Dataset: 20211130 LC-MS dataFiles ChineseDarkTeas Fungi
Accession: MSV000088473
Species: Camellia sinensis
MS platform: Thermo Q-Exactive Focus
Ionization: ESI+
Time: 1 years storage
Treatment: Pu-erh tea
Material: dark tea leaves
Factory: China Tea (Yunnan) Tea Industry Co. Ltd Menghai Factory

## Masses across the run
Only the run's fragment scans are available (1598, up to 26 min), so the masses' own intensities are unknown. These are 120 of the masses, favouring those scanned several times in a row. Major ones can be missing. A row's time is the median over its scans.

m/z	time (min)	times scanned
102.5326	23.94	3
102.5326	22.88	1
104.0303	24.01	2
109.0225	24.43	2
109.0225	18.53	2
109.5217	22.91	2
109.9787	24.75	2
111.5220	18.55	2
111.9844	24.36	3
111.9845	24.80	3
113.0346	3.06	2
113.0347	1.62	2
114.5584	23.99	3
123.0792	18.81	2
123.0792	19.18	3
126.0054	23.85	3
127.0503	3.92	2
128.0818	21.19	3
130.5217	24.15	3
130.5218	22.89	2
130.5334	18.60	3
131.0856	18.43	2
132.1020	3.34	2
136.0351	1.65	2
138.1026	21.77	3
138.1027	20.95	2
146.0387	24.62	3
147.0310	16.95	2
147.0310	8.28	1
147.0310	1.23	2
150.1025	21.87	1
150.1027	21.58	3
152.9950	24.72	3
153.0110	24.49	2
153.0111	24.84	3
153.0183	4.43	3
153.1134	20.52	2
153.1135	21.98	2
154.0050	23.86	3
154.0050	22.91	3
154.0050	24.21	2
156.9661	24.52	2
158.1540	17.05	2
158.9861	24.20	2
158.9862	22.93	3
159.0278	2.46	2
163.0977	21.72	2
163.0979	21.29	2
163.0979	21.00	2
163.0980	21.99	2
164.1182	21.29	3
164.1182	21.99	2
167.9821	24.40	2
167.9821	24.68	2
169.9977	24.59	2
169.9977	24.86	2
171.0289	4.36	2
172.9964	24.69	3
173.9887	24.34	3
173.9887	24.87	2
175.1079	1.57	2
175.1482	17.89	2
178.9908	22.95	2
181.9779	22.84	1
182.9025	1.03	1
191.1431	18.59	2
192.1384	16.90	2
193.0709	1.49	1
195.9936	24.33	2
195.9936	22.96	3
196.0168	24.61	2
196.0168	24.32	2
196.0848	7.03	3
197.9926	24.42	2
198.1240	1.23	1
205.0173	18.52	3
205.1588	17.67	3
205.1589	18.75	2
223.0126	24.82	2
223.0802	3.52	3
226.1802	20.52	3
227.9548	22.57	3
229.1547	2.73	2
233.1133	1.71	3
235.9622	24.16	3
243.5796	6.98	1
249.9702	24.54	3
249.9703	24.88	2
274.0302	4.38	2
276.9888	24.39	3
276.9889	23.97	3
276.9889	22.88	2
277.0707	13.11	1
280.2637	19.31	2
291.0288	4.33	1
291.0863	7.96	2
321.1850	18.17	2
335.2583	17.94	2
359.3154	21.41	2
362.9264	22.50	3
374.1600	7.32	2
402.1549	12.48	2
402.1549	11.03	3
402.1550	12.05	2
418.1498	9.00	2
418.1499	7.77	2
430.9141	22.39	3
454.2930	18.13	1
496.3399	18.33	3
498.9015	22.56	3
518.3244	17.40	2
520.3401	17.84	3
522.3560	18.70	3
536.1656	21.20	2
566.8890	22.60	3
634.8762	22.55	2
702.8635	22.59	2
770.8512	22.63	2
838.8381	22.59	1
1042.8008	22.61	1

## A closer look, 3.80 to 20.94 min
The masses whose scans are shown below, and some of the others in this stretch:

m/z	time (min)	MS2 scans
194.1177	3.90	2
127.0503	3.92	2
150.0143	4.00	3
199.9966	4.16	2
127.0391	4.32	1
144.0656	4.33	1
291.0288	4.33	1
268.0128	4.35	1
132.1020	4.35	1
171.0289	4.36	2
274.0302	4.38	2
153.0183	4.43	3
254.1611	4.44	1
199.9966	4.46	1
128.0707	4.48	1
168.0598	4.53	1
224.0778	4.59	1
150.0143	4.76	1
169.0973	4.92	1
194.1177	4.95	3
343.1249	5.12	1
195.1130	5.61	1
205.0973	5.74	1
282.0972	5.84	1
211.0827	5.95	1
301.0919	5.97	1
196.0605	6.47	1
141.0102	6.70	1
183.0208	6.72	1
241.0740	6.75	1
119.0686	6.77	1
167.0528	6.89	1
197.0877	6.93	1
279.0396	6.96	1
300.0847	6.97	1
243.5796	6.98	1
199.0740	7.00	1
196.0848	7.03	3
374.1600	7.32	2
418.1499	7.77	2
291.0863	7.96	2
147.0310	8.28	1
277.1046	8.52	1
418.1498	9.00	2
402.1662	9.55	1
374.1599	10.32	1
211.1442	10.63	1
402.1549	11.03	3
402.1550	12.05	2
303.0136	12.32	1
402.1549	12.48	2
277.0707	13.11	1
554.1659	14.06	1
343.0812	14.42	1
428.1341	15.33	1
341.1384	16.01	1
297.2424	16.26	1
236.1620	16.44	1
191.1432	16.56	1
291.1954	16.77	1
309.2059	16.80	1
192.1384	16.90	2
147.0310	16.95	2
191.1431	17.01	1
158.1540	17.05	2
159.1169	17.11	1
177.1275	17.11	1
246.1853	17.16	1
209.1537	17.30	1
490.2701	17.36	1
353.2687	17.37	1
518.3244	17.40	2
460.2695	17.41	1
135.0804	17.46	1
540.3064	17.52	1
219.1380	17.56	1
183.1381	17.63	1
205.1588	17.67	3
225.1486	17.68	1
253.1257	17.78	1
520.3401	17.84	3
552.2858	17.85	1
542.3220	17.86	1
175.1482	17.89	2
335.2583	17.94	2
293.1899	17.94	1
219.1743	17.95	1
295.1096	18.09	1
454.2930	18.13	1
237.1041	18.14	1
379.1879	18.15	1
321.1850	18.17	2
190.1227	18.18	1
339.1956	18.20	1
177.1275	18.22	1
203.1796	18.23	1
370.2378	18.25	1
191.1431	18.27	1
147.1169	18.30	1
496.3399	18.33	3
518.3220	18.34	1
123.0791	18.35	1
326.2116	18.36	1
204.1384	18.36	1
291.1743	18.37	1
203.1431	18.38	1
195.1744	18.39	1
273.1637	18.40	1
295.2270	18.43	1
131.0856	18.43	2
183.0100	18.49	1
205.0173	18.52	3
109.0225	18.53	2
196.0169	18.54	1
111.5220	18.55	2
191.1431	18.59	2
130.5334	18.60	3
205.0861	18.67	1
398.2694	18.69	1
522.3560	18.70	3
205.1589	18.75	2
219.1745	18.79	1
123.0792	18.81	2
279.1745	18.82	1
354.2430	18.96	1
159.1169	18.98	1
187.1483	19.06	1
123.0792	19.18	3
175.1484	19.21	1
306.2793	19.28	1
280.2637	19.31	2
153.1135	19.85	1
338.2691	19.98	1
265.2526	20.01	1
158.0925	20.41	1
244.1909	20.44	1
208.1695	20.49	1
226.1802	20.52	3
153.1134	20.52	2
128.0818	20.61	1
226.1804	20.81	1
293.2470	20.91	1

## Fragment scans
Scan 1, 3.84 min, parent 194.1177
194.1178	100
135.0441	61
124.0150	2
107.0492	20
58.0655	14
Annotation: C11H16NO2+; most likely C11H16NO2 as [M]+. No structure assigned.
Peaks: 58.0655 C3H8N+ | 107.0492 C7H7O+ (loss of C4H9NO) | 135.0441 C8H7O2+ (loss of C3H9N) | 194.1178 precursor
Possible structures for C11H16NO2 [M]+ (probability): (4-carboxyphenyl)methyl-trimethylazanium, C[N+](C)(C)Cc1ccc(C(=O)O)cc1 52% | (3-carboxyphenyl)methyl-trimethylazanium, C[N+](C)(C)Cc1cccc(C(=O)O)c1 6% | not listed 42%

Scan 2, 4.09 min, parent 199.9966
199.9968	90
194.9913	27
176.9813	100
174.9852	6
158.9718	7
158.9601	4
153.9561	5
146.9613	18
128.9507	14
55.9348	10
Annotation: Likely inorganic or metal-containing ion.

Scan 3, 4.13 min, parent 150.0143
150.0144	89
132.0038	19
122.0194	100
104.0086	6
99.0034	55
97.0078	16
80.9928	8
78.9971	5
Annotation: Neutral losses: H2O to 132.0038, CO to 122.0194.

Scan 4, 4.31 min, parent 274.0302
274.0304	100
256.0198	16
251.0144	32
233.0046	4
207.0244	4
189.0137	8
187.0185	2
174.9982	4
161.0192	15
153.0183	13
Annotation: Reads as calcium adduct ion (CaC8H14N2O4S+).

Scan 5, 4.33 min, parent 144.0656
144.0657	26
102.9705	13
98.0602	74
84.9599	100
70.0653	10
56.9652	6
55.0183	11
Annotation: Ion formula C6H10NO3+; adduct and structure open. Some main peaks are unassigned, so the spectrum may be mixed.

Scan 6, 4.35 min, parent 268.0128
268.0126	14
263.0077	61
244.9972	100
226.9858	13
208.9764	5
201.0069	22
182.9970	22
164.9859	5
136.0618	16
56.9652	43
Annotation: Likely metal adduct ion.

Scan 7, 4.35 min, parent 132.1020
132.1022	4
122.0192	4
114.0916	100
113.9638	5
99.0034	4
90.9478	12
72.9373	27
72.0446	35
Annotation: [M+H]+ of C6H13NO2; a weak lead is 4-hydroxy-N,N-dimethylbutanamide, CN(C)C(=O)CCCO or something close to it.
Peaks: 72.0446 C3H6NO+ (loss of C3H8O) | 114.0916 C6H12NO+ (loss of H2O) | 132.1022 precursor

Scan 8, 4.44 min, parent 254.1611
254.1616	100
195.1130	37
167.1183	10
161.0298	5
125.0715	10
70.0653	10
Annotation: C11H20N5O2+; most likely C11H19N5O2 as [M+H]+. No structure assigned. Class: Carboxylic acids and derivatives. A better scan would help confirm this.
Peaks: 70.0653 C4H8N+ | 125.0715 C6H9N2O+ | 167.1183 C9H15N2O+ (loss of C2H5N3O) | 195.1130 C10H15N2O2+ (loss of CH5N3) | 254.1616 precursor
Possible structures for C11H19N5O2 [M+H]+ (probability): Verpacamide A, NC(N)=NCCCC1NC(=O)C2CCCN2C1=O 43% | not listed 57%

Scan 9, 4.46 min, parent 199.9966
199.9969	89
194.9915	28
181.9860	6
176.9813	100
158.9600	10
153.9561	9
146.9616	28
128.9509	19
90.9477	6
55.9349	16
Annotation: Likely inorganic or metal-containing ion.

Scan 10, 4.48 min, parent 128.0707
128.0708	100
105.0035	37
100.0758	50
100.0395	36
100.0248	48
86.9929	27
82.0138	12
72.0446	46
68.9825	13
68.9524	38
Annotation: Ion formula C6H10NO2+; adduct and structure open.

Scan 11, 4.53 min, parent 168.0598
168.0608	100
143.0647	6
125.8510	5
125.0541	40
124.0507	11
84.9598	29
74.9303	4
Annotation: Ion formula C6H7N4O2+; adduct and structure open. The selected precursor is its M+1 isotope peak.

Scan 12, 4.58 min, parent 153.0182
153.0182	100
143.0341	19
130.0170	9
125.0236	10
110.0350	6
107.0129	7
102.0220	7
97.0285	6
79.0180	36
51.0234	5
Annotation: Tentatively Gallic acid, O=C(O)c1cc(O)c(O)c(O)c1 (C7H6O5, [M+H-H2O]+). Class: Benzene and substituted derivatives.
Peaks: 51.0234 C4H3+ | 79.0180 C5H3O+ (loss of C2H2O3) | 97.0285 C5H5O2+ (loss of C2O2) | 125.0236 C6H5O3+ (loss of CO) | 153.0182 precursor
Possible structures for C7H6O5 [M+H-H2O]+ (probability): Gallic acid, O=C(O)c1cc(O)c(O)c(O)c1 55% | not listed 45%

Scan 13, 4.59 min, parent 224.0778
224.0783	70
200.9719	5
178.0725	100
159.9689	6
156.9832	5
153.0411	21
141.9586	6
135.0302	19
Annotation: C8H10N5O3+; most likely C8H9N5O3 as [M+H]+. No structure assigned.
Peaks: 135.0302 C5H3N4O+ (loss of C3H7NO2) | 153.0411 C5H5N4O2+ (loss of C3H5NO) | 178.0725 C7H8N5O+ (loss of CH2O2) | 224.0783 precursor
Possible structures for C8H9N5O3 [M+H]+ (probability): 2-[(6-oxo-1,7-dihydropurin-2-yl)amino]propanoic acid, CC(Nc1nc2nc[nH]c2c(=O)[nH]1)C(=O)O 46% | N2-Carboxyethyl-guanine, O=C(O)CCNc1nc2nc[nH]c2c(=O)[nH]1 19% | CC1(O)Nc2nc3nc[nH]c3c(=O)n2C1O 5% | 2-(2-amino-6-oxo-7H-purin-1-yl)propanoic acid, CC(C(=O)O)n1c(N)nc2nc[nH]c2c1=O 3% | not listed 27%

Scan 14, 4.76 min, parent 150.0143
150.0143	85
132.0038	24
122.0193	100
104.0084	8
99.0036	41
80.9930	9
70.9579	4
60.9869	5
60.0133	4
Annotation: Neutral losses: H2O to 132.0038, CO to 122.0193.

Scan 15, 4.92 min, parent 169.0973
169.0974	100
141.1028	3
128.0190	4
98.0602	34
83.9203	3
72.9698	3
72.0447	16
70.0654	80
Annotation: [M+H]+ of C8H12N2O2, probably Cyclo(-Ala-Pro), CC1N=C(O)C2CCCN2C1=O. Class: Carboxylic acids and derivatives.
Peaks: 70.0654 C4H8N+ pyrrolinium (proline/pyrrolidine immonium) | 72.0447 C3H6NO+ (loss of C5H7NO) | 98.0602 C5H8NO+ (loss of C3H5NO) | 141.1028 C7H13N2O+ (loss of CO) | 169.0974 precursor
Possible structures for C8H12N2O2 [M+H]+ (probability): Cyclo(-Ala-Pro), CC1N=C(O)C2CCCN2C1=O 70% | not listed 30%

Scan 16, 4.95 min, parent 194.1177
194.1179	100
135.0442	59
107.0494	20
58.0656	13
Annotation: C11H16NO2+; most likely C11H16NO2 as [M]+. No structure assigned.
Peaks: 58.0656 C3H8N+ | 107.0494 C7H7O+ (loss of C4H9NO) | 135.0442 C8H7O2+ (loss of C3H9N) | 194.1179 precursor
Possible structures for C11H16NO2 [M]+ (probability): (4-carboxyphenyl)methyl-trimethylazanium, C[N+](C)(C)Cc1ccc(C(=O)O)cc1 52% | (3-carboxyphenyl)methyl-trimethylazanium, C[N+](C)(C)Cc1cccc(C(=O)O)c1 6% | not listed 42%

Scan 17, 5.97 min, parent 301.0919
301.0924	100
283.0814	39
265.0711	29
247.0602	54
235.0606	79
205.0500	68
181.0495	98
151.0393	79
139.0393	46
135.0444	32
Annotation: Ion formula C13H17O8+; adduct and structure open.
Peaks: 135.0444 C8H7O2+ | 139.0393 C7H7O3+ | 151.0393 C8H7O3+ | 181.0495 C9H9O4+ | 205.0500 C11H9O4+ | 235.0606 C12H11O5+ | 247.0602 C13H11O5+ (loss of 3 H2O) | 265.0711 C13H13O6+ (loss of 2 H2O) | 283.0814 C13H15O7+ (loss of H2O) | 301.0924 precursor

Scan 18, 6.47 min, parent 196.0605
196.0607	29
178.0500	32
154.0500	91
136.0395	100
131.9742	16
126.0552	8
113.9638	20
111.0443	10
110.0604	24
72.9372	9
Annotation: C9H10NO4+; most likely C9H9NO4 as [M+H]+. No structure assigned. Class: Benzene and substituted derivatives.
Peaks: 110.0604 C6H8NO+ (loss of C3H2O3) | 111.0443 C6H7O2+ (loss of C3H3NO2) | 126.0552 C6H8NO2+ (loss of C3H2O2) | 136.0395 C7H6NO2+ (loss of C2H4O2) | 154.0500 C7H8NO3+ (loss of C2H2O) | 178.0500 C9H8NO3+ (loss of H2O) | 196.0607 precursor
Possible structures for C9H9NO4 [M+H]+ (probability): 3-Acetamido-4-hydroxybenzoic acid, CC(=O)Nc1cc(C(=O)O)ccc1O 33% | 4-acetamido-3-hydroxybenzoic acid, CC(=O)Nc1ccc(C(=O)O)cc1O 4% | not listed 63%

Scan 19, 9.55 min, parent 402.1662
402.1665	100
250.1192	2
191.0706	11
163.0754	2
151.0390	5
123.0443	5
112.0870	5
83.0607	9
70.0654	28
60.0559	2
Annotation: Best formula C20H23N3O6 as [M+H]+; not identified further.
Peaks: 70.0654 C4H8N+ | 83.0607 C4H7N2+ | 112.0870 C5H10N3+ | 123.0443 C7H7O2+ | 151.0390 C8H7O3+ | 163.0754 C10H11O2+ | 191.0706 C11H11O3+ | 250.1192 C12H16N3O3+ | 402.1665 precursor

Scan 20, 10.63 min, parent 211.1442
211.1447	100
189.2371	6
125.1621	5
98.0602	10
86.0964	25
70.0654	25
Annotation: C11H19N2O2+; most likely C11H18N2O2 as [M+H]+. No structure assigned. Class: Carboxylic acids and derivatives.
Peaks: 70.0654 C4H8N+ | 86.0964 C5H12N+ | 98.0602 C5H8NO+ | 211.1447 precursor
Possible structures for C11H18N2O2 [M+H]+ (probability): Cyclo(proline-leucine), CC(C)CC1NC(=O)C2CCCN2C1=O 32% | CCCCC1NC(=O)C2CCCN2C1=O 3% | not listed 65%

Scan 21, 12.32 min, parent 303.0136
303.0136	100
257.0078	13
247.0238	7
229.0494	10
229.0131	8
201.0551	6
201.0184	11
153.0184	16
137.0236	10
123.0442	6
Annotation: [M+H]+ of C14H6O8. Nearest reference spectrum Ellagic acid, Oc1cc2c(=O)oc3c(O)c(O)cc4c(=O)oc(c1O)c2c34; the fit is partial, so an isomer is as likely. Compound class: Tannins.
Peaks: 247.0238 C12H7O6+ (loss of C2O2) | 303.0136 precursor

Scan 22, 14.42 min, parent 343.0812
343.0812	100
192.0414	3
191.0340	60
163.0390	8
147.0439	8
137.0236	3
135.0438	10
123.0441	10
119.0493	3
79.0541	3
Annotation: C18H15O7+; most likely C18H14O7 as [M+H]+. No structure assigned. Class: Flavonoids.
Peaks: 79.0541 C6H7+ | 119.0493 C8H7O+ | 123.0441 C7H7O2+ | 135.0438 C8H7O2+ | 137.0236 C7H5O3+ | 147.0439 C9H7O2+ | 163.0390 C9H7O3+ | 191.0340 C10H7O4+ | 343.0812 precursor
Possible structures for C18H14O7 [M+H]+ (probability): O=c1ccc2c(O)cc3c(c2o1)CC(O)C(c1ccc(O)c(O)c1)O3 14% | Phyllocoumarin, O=c1ccc2c3c(c(O)cc2o1)CC(O)C(c1ccc(O)c(O)c1)O3 10% | not listed 76%

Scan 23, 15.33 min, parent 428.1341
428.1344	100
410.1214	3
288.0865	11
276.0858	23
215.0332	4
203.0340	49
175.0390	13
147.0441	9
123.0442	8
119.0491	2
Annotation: Ion formula C22H22NO8+; adduct and structure open.
Peaks: 119.0491 C8H7O+ | 123.0442 C7H7O2+ | 147.0441 C9H7O2+ | 175.0390 C10H7O3+ | 203.0340 C11H7O4+ | 288.0865 C15H14NO5+ | 428.1344 precursor

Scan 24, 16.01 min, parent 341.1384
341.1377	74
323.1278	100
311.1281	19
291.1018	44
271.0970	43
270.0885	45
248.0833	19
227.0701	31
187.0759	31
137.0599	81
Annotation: Ion formula C20H21O5+; adduct and structure open. Class: Furanoid lignans.
Peaks: 137.0599 C8H9O2+ | 187.0759 C12H11O2+ | 227.0701 C14H11O3+ | 248.0833 C17H12O2+• | 270.0885 C16H14O4+• | 271.0970 C16H15O4+ (loss of C4H6O) | 291.1018 C19H15O3+ | 311.1281 C19H19O4+ (loss of CH2O) | 323.1278 C20H19O4+ (loss of H2O) | 341.1377 precursor

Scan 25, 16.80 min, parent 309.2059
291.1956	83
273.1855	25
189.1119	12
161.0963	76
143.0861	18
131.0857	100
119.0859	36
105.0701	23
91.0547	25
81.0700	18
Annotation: Ion formula C18H29O4+; adduct and structure open.
Peaks: 81.0700 C6H9+ | 91.0547 C7H7+ | 105.0701 C8H9+ | 119.0859 C9H11+ | 131.0857 C10H11+ | 143.0861 C11H11+ | 161.0963 C11H13O+ | 189.1119 C9H17O4+ | 273.1855 C18H25O2+ (loss of 2 H2O) | 291.1956 C18H27O3+ (loss of H2O)

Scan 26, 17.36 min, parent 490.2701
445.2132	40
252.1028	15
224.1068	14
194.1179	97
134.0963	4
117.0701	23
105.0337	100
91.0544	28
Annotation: Ion formula probably C29H36N3O4+.
Peaks: 91.0544 C7H7+ | 105.0337 C7H5O+ | 117.0701 C9H9+ | 134.0963 C9H12N+ | 194.1179 C11H16NO2+ | 224.1068 C15H14NO+ | 252.1028 C16H14NO2+ | 445.2132 C27H29N2O4+ (loss of C2H7N)

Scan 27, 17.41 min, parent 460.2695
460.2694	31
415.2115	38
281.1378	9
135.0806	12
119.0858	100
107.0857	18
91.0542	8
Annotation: Ion formula probably C26H38NO6+. A better scan would help confirm this.
Peaks: 91.0542 C7H7+ | 107.0857 C8H11+ | 119.0858 C9H11+ | 135.0806 C9H11O+ | 415.2115 C24H31O6+ (loss of C2H7N) | 460.2694 precursor

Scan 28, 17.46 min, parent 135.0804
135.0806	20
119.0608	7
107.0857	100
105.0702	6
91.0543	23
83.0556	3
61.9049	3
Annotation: C9H11O+; most likely C9H10O as [M+H]+. No structure assigned. Class: Benzene and substituted derivatives.
Peaks: 91.0543 C7H7+ (loss of C2H4O) | 105.0702 C8H9+ (loss of CH2O) | 107.0857 C8H11+ (loss of CO) | 135.0806 precursor
Possible structures for C9H10O [M+H]+ (probability): 3,4-Dimethylbenzaldehyde, Cc1ccc(C=O)cc1C 15% | 2,4-Dimethylbenzaldehyde, Cc1ccc(C=O)c(C)c1 7% | 3,5-Dimethylbenzaldehyde, Cc1cc(C)cc(C=O)c1 4% | not listed 74%

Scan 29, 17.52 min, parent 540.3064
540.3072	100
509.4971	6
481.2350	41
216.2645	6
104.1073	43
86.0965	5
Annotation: Probably LPC 18:3, C26H48NO7P, as [M+Na]+.

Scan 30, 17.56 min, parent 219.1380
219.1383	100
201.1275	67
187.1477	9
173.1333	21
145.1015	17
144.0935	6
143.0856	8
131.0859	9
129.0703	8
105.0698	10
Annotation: [M+H]+ of C14H18O2; a weak lead is Pterosin B, Cc1cc2c(c(C)c1CCO)C(=O)C(C)C2 or something close to it.
Peaks: 105.0698 C8H9+ | 129.0703 C10H9+ (loss of C4H10O2) | 131.0859 C10H11+ (loss of C4H8O2) | 143.0856 C11H11+ (loss of C3H8O2) | 145.1015 C11H13+ (loss of C3H6O2) | 173.1333 C13H17+ (loss of CH2O2) | 201.1275 C14H17O+ (loss of H2O) | 219.1383 precursor
Possible structures for C14H18O2 [M+H]+ (probability): Pterosin B, Cc1cc2c(c(C)c1CCO)C(=O)C(C)C2 45% | 5-ethyl-3-hydroxy-3,8-dimethyl-1,2-dihydroazulen-6-one, CCc1cc2c(c(C)cc1=O)CCC2(C)O 3% | not listed 52%

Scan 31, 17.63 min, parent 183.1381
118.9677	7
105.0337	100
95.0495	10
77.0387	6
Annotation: Ion formula probably C11H19O2+. Some main peaks are unassigned, so the spectrum may be mixed.

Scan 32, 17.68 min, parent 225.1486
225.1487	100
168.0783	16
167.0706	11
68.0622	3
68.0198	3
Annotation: C13H21O3+; most likely C13H20O3 as [M+H]+. No structure assigned.
Peaks: 167.0706 C9H11O3+ (loss of C4H10) | 168.0783 C9H12O3+• | 225.1487 precursor
Possible structures for C13H20O3 [M+H]+ (probability): 1,3,5-trimethoxy-2-(2-methylpropyl)benzene, COc1cc(OC)c(CC(C)C)c(OC)c1 4% | 1,2,3-trimethoxy-4-methyl-5-propan-2-ylbenzene, COc1cc(C(C)C)c(C)c(OC)c1OC 4% | COc1oc(CCC(C)C)c(C)c(=O)c1C (in silico) 3% | not listed 89%

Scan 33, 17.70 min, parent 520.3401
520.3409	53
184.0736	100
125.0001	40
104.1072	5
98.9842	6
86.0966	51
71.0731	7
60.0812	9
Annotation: LPC 18:2, C26H50NO7P, [M+H]+; lysophosphatidylcholine by its class-specific fragments.
Peaks: 60.0812 C3H10N+ | 86.0966 C5H12N+ | 98.9842 H4O4P+ | 104.1072 C5H14NO+ | 125.0001 C2H6O4P+ | 184.0736 C5H15NO4P+ | 520.3409 precursor

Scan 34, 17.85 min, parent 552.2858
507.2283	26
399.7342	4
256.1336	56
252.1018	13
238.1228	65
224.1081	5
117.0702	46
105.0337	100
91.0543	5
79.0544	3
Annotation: C34H38N3O4+; most likely C34H34N2O4 as [M+NH4]+. No structure assigned.
Peaks: 91.0543 C7H7+ | 105.0337 C7H5O+ | 117.0702 C9H9+ | 224.1081 C15H14NO+ | 238.1228 C16H16NO+ | 252.1018 C16H14NO2+ | 256.1336 C16H18NO2+ | 507.2283 C32H31N2O4+ (loss of C2H7N)
Possible structures for C34H34N2O4 [M+NH4]+ (probability): O=C(NC(COC(=O)C(CCCc1ccccc1)NC(=O)c1ccccc1)Cc1ccccc1)c1ccccc1 (in silico) 14% | not listed 86%

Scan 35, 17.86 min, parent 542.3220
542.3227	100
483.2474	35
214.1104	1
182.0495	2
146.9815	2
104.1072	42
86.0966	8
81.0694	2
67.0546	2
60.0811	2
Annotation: Appears at about the same time as scan 33, and together they fit one molecule, C26H50NO7P, as [M+H]+ there and [M+Na]+ here. That would make the ion C26H50NNaO7P+.
Peaks: 60.0811 C3H10N+ | 67.0546 C5H7+ | 81.0694 C6H9+ | 86.0966 C5H12N+ | 104.1072 C5H14NO+ | 146.9815 C2H5NaO4P+ | 542.3227 precursor

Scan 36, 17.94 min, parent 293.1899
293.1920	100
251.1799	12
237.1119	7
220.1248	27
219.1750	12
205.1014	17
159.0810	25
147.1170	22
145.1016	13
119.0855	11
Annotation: Neutral losses: C2H2O to 251.1799. Tentative formulas, best first: C21H25O+ 0.88. Under C21H25O+: peaks explained: 251.1799 C19H23+, 205.1014 C16H13+, 159.0810 C11H11O+, 147.1170 C11H15+, 145.1016 C11H13+, 119.0855 C9H11+.

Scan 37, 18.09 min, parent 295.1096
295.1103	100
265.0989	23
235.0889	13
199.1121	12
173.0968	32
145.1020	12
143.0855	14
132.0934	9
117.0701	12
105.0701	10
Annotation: Ion formula probably C16H20ClO3+.
Peaks: 105.0701 C8H9+ | 117.0701 C9H9+ | 132.0934 C10H12+• | 143.0855 C11H11+ | 145.1020 C11H13+ | 173.0968 C12H13O+ | 199.1121 C14H15O+ (loss of C2H5ClO2) | 235.0889 C14H16ClO+ (loss of C2H4O2) | 265.0989 C15H18ClO2+ (loss of CH2O) | 295.1103 precursor

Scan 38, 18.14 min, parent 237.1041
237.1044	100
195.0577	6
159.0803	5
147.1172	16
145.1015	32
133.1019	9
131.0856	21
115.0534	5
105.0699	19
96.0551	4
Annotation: Neutral losses: C3H6 to 195.0577. Tentative formulas, best first: C14H18ClO+ 0.69. Under C14H18ClO+: assigned product ions: 195.0577 C11H12ClO+, 159.0803 C11H11O+, 147.1172 C11H15+, 145.1015 C11H13+, 133.1019 C10H13+, 131.0856 C10H11+, 105.0699 C8H9+.

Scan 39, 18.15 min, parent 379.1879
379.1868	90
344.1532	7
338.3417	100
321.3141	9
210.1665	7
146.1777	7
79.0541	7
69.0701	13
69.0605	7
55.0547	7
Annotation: Fragments with one fitting formula: 79.0541 C6H7+, 69.0701 C5H9+, 55.0547 C4H7+.

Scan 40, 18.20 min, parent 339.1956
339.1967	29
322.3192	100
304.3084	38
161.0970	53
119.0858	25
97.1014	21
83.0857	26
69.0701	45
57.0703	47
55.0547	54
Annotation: Ion formula probably C22H27O3+. Another ion of the same compound would help confirm this.
Peaks: 55.0547 C4H7+ | 57.0703 C4H9+ | 69.0701 C5H9+ | 83.0857 C6H11+ | 97.1014 C7H13+ | 119.0858 C9H11+ | 161.0970 C11H13O+ | 339.1967 precursor

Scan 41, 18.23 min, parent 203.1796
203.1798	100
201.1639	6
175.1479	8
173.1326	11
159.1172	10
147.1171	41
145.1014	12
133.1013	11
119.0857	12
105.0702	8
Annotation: Tentatively 2,6-di-tert-butyl-4-methylphenol, Cc1cc(C(C)(C)C)c(O)c(C(C)(C)C)c1 (C15H24O, [M+H-H2O]+).
Peaks: 105.0702 C8H9+ (loss of C7H14) | 119.0857 C9H11+ (loss of C6H12) | 133.1013 C10H13+ (loss of C5H10) | 145.1014 C11H13+ (loss of C4H10) | 147.1171 C11H15+ (loss of C4H8) | 159.1172 C12H15+ (loss of C3H8) | 173.1326 C13H17+ (loss of C2H6) | 175.1479 C13H19+ (loss of C2H4) | 203.1798 precursor
Possible structures for C15H24O [M+H-H2O]+ (probability): 2,6-di-tert-butyl-4-methylphenol, Cc1cc(C(C)(C)C)c(O)c(C(C)(C)C)c1 57% | not listed 43%

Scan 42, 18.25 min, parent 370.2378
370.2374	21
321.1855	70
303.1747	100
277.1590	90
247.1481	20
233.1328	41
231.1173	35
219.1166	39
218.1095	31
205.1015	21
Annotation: C23H32NO3+; most likely C23H28O3 as [M+NH4]+. No structure assigned.
Peaks: 277.1590 C20H21O+ | 303.1747 C22H23O+ | 321.1855 C22H25O2+ | 370.2374 precursor

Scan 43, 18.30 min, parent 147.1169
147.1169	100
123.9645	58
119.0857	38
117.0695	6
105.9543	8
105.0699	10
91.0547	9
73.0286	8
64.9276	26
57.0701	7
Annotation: Ion formula C11H15+; adduct and structure open.

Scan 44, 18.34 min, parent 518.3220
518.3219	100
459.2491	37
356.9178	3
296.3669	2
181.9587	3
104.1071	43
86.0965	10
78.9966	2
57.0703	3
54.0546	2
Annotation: Probably LPC 16:0, C24H50NO7P, as [M+Na]+.
Peaks: 57.0703 C4H9+ | 86.0965 C5H12N+ | 104.1071 C5H14NO+ | 459.2491 C21H41NaO7P+ (loss of C3H9N) | 518.3219 precursor

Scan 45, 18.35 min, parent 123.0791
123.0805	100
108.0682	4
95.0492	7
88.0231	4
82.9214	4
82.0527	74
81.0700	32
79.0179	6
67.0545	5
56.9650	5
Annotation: Fragments with one fitting formula: 95.0492 C6H7O+, 81.0700 C6H9+, 79.0179 C5H3O+, 67.0545 C5H7+.

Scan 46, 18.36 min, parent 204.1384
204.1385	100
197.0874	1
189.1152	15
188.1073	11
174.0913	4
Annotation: C13H18NO+; most likely C13H17NO as [M+H]+. No structure assigned.
Peaks: 174.0913 C11H12NO+ (loss of C2H6) | 188.1073 C12H14NO+ (loss of CH4) | 189.1152 C12H15NO+• | 204.1385 precursor

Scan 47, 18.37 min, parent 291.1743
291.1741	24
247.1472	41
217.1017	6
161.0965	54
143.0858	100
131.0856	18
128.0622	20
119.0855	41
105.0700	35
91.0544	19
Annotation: Ion formula probably C21H23O+.
Peaks: 91.0544 C7H7+ | 105.0700 C8H9+ | 119.0855 C9H11+ | 128.0622 C10H8+• | 131.0856 C10H11+ | 143.0858 C11H11+ | 161.0965 C11H13O+ | 217.1017 C17H13+ (loss of C4H10O) | 291.1741 precursor

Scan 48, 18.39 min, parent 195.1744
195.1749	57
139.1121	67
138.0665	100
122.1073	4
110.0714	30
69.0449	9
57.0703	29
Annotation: C13H23O+; most likely C13H22O as [M+H]+. No structure assigned.

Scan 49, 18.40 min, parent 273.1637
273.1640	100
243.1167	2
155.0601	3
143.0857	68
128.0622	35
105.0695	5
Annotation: Ion formula C21H21+; adduct and structure open. A better scan would help confirm this.
Peaks: 105.0695 C8H9+ | 128.0622 C10H8+• | 143.0857 C11H11+ | 273.1640 precursor

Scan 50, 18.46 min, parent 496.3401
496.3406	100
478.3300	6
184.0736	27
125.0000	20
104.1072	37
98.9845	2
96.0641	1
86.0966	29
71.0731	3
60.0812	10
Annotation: Appears at about the same time as scan 44, and the two masses fit one molecule, C24H50NO7P, as [M+Na]+ there and [M+H]+ here. Level 3: LPC 16:0 | C24H50NO7P | [M+H]+. The spectrum gives chain length, not branching or attachment site.
Peaks: 60.0812 C3H10N+ | 86.0966 C5H12N+ | 98.9845 H4O4P+ | 104.1072 C5H14NO+ | 125.0000 C2H6O4P+ | 184.0736 C5H15NO4P+ | 478.3300 C24H49NO6P+ (loss of H2O) | 496.3406 precursor

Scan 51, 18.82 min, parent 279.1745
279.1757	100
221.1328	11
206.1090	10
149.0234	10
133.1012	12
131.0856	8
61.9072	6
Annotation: Ion formula C20H23O+; adduct and structure open. Possibly formed in the source.
Peaks: 131.0856 C10H11+ | 133.1012 C10H13+ | 206.1090 C16H14+• | 221.1328 C17H17+ (loss of C3H6O) | 279.1757 precursor

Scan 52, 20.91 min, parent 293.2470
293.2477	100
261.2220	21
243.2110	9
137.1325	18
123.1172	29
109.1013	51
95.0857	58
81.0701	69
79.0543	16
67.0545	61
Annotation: Ion formula C19H33O2+; adduct and structure open. Class: Fatty Acyls.
Peaks: 67.0545 C5H7+ | 79.0543 C6H7+ | 81.0701 C6H9+ | 95.0857 C7H11+ | 109.1013 C8H13+ | 123.1172 C9H15+ | 137.1325 C10H17+ | 243.2110 C18H27+ | 261.2220 C18H29O+ (loss of CH4O) | 293.2477 precursor

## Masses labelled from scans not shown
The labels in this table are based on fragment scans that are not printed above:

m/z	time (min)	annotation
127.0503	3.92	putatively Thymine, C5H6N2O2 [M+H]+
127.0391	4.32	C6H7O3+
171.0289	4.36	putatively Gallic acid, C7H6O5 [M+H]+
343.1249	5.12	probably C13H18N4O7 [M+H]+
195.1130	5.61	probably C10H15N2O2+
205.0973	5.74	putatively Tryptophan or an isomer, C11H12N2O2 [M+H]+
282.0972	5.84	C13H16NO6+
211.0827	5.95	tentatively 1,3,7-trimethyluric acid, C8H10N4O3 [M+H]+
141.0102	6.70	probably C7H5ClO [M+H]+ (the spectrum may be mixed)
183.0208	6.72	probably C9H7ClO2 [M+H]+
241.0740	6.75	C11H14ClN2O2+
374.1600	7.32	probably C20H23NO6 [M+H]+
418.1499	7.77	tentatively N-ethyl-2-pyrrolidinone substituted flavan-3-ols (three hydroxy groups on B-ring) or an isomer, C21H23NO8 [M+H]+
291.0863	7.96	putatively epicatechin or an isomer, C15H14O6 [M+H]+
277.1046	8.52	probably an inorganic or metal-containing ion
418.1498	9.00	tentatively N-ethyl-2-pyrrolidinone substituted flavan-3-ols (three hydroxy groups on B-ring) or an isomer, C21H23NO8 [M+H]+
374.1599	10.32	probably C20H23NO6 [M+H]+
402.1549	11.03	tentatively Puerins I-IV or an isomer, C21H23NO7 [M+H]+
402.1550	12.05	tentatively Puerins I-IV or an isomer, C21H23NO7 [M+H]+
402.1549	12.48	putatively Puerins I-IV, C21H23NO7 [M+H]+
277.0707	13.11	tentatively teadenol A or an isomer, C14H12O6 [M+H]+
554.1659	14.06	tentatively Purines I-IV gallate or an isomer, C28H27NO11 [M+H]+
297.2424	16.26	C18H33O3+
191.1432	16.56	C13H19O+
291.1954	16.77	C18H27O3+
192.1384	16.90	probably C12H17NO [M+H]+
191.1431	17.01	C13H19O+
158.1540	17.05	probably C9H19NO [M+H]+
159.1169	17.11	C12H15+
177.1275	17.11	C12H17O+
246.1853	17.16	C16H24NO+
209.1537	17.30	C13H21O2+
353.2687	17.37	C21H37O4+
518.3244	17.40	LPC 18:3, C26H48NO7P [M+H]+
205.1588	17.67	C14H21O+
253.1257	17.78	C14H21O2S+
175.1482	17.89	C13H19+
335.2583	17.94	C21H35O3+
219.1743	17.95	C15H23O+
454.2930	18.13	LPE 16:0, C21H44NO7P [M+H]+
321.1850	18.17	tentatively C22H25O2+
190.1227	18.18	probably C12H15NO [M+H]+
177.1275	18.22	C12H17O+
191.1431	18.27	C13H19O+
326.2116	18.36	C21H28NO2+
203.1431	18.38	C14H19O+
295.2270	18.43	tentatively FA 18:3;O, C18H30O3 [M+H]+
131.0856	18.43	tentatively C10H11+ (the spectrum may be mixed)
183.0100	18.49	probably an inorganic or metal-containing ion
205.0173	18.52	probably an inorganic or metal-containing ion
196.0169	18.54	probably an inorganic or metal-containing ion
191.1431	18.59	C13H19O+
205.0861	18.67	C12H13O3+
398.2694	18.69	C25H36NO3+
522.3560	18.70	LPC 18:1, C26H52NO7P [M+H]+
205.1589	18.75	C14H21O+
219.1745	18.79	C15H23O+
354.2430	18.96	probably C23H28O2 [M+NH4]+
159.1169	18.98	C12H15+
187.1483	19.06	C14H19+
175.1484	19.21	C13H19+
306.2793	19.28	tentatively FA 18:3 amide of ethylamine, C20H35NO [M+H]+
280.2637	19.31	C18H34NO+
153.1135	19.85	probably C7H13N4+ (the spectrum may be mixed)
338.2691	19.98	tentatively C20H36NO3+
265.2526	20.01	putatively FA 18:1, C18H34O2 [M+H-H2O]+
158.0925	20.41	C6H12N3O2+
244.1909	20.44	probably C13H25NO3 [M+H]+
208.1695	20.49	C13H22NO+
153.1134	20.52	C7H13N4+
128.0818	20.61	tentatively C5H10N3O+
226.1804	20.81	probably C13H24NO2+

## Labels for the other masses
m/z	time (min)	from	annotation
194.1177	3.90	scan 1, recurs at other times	probably C11H16NO2 [M]+ (perhaps background, or a peak's tail)
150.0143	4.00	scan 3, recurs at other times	no label (perhaps background, or a peak's tail)
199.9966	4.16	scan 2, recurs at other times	probably an inorganic or metal-containing ion (perhaps background, or a peak's tail)
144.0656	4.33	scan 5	probably C6H10NO3+ (the spectrum may be mixed)
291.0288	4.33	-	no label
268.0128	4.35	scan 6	probably a metal adduct ion
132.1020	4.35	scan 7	tentatively 4-hydroxy-N,N-dimethylbutanamide or an isomer, C6H13NO2 [M+H]+
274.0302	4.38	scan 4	probably a calcium adduct ion
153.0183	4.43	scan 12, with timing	probably [M+H-H2O]+ of the molecule that gives 171.0289 (putatively Gallic acid)
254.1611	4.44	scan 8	probably C11H19N5O2 [M+H]+
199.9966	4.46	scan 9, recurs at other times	probably an inorganic or metal-containing ion (perhaps background, or a peak's tail)
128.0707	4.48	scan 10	probably C6H10NO2+
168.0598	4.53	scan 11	perhaps an isotope peak of C6H7N4O2+
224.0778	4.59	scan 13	probably C8H9N5O3 [M+H]+
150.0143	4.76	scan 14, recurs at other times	no label (perhaps background, or a peak's tail)
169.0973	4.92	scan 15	likely Cyclo(-Ala-Pro), C8H12N2O2 [M+H]+
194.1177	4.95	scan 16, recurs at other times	probably C11H16NO2 [M]+ (perhaps background, or a peak's tail)
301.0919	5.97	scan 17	C13H17O8+
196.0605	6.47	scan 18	probably C9H9NO4 [M+H]+
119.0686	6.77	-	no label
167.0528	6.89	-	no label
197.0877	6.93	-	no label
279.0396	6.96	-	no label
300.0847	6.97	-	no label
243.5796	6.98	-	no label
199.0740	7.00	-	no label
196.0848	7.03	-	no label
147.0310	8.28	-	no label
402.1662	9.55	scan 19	probably C20H23N3O6 [M+H]+
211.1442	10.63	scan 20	probably C11H18N2O2 [M+H]+
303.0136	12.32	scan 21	tentatively Ellagic acid or an isomer, C14H6O8 [M+H]+
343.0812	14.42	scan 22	probably C18H14O7 [M+H]+
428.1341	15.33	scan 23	C22H22NO8+
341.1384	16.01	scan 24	C20H21O5+
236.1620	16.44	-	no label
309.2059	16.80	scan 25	C18H29O4+
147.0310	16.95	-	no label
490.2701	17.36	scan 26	tentatively C29H36N3O4+
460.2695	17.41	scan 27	tentatively C26H38NO6+
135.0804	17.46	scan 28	probably C9H10O [M+H]+
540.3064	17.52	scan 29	likely LPC 18:3, C26H48NO7P [M+Na]+
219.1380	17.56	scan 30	tentatively Pterosin B or an isomer, C14H18O2 [M+H]+
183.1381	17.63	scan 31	tentatively C11H19O2+ (the spectrum may be mixed)
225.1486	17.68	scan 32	probably C13H20O3 [M+H]+
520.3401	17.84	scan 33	LPC 18:2, C26H50NO7P [M+H]+
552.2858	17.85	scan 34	probably C34H34N2O4 [M+NH4]+
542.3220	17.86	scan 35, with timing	probably [M+Na]+ of the molecule that gives 520.3401 (LPC 18:2)
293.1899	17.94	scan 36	no label
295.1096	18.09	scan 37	tentatively C16H20ClO3+
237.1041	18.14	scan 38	no label
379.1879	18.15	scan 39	no label
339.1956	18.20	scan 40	tentatively C22H27O3+
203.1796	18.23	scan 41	tentatively 2,6-di-tert-butyl-4-methylphenol, C15H24O [M+H-H2O]+, usually a lab contaminant
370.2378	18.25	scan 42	probably C23H28O3 [M+NH4]+
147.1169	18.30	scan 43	probably C11H15+
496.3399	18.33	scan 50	LPC 16:0, C24H50NO7P [M+H]+
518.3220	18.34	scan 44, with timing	probably [M+Na]+ of the molecule that gives 496.3399 (LPC 16:0)
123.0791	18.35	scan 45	no label
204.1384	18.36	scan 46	probably C13H17NO [M+H]+
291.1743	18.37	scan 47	tentatively C21H23O+
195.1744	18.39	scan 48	probably C13H22O [M+H]+
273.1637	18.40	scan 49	probably C21H21+
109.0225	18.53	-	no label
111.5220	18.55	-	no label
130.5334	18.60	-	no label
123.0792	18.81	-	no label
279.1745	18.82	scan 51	probably C20H23O+
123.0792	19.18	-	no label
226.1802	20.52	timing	probably [M+H-H2O]+ of the molecule that gives 244.1909 (C13H25NO3)
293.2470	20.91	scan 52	C19H33O2+

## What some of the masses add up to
- At 4.36 min, 2 masses probably come from one molecule, putatively Gallic acid (C7H6O5): 171.0289 [M+H]+ and 153.0183 [M+H-H2O]+.
- At 17.84 min, 2 masses probably come from one molecule, LPC 18:2 (C26H50NO7P): 520.3401 [M+H]+ and 542.3220 [M+Na]+.
- At 18.33 min, 2 masses probably come from one molecule, LPC 16:0 (C24H50NO7P): 496.3399 [M+H]+ and 518.3220 [M+Na]+.
- At 20.44 min, 2 masses probably come from one molecule, C13H25NO3: 244.1909 [M+H]+ and 226.1802 [M+H-H2O]+.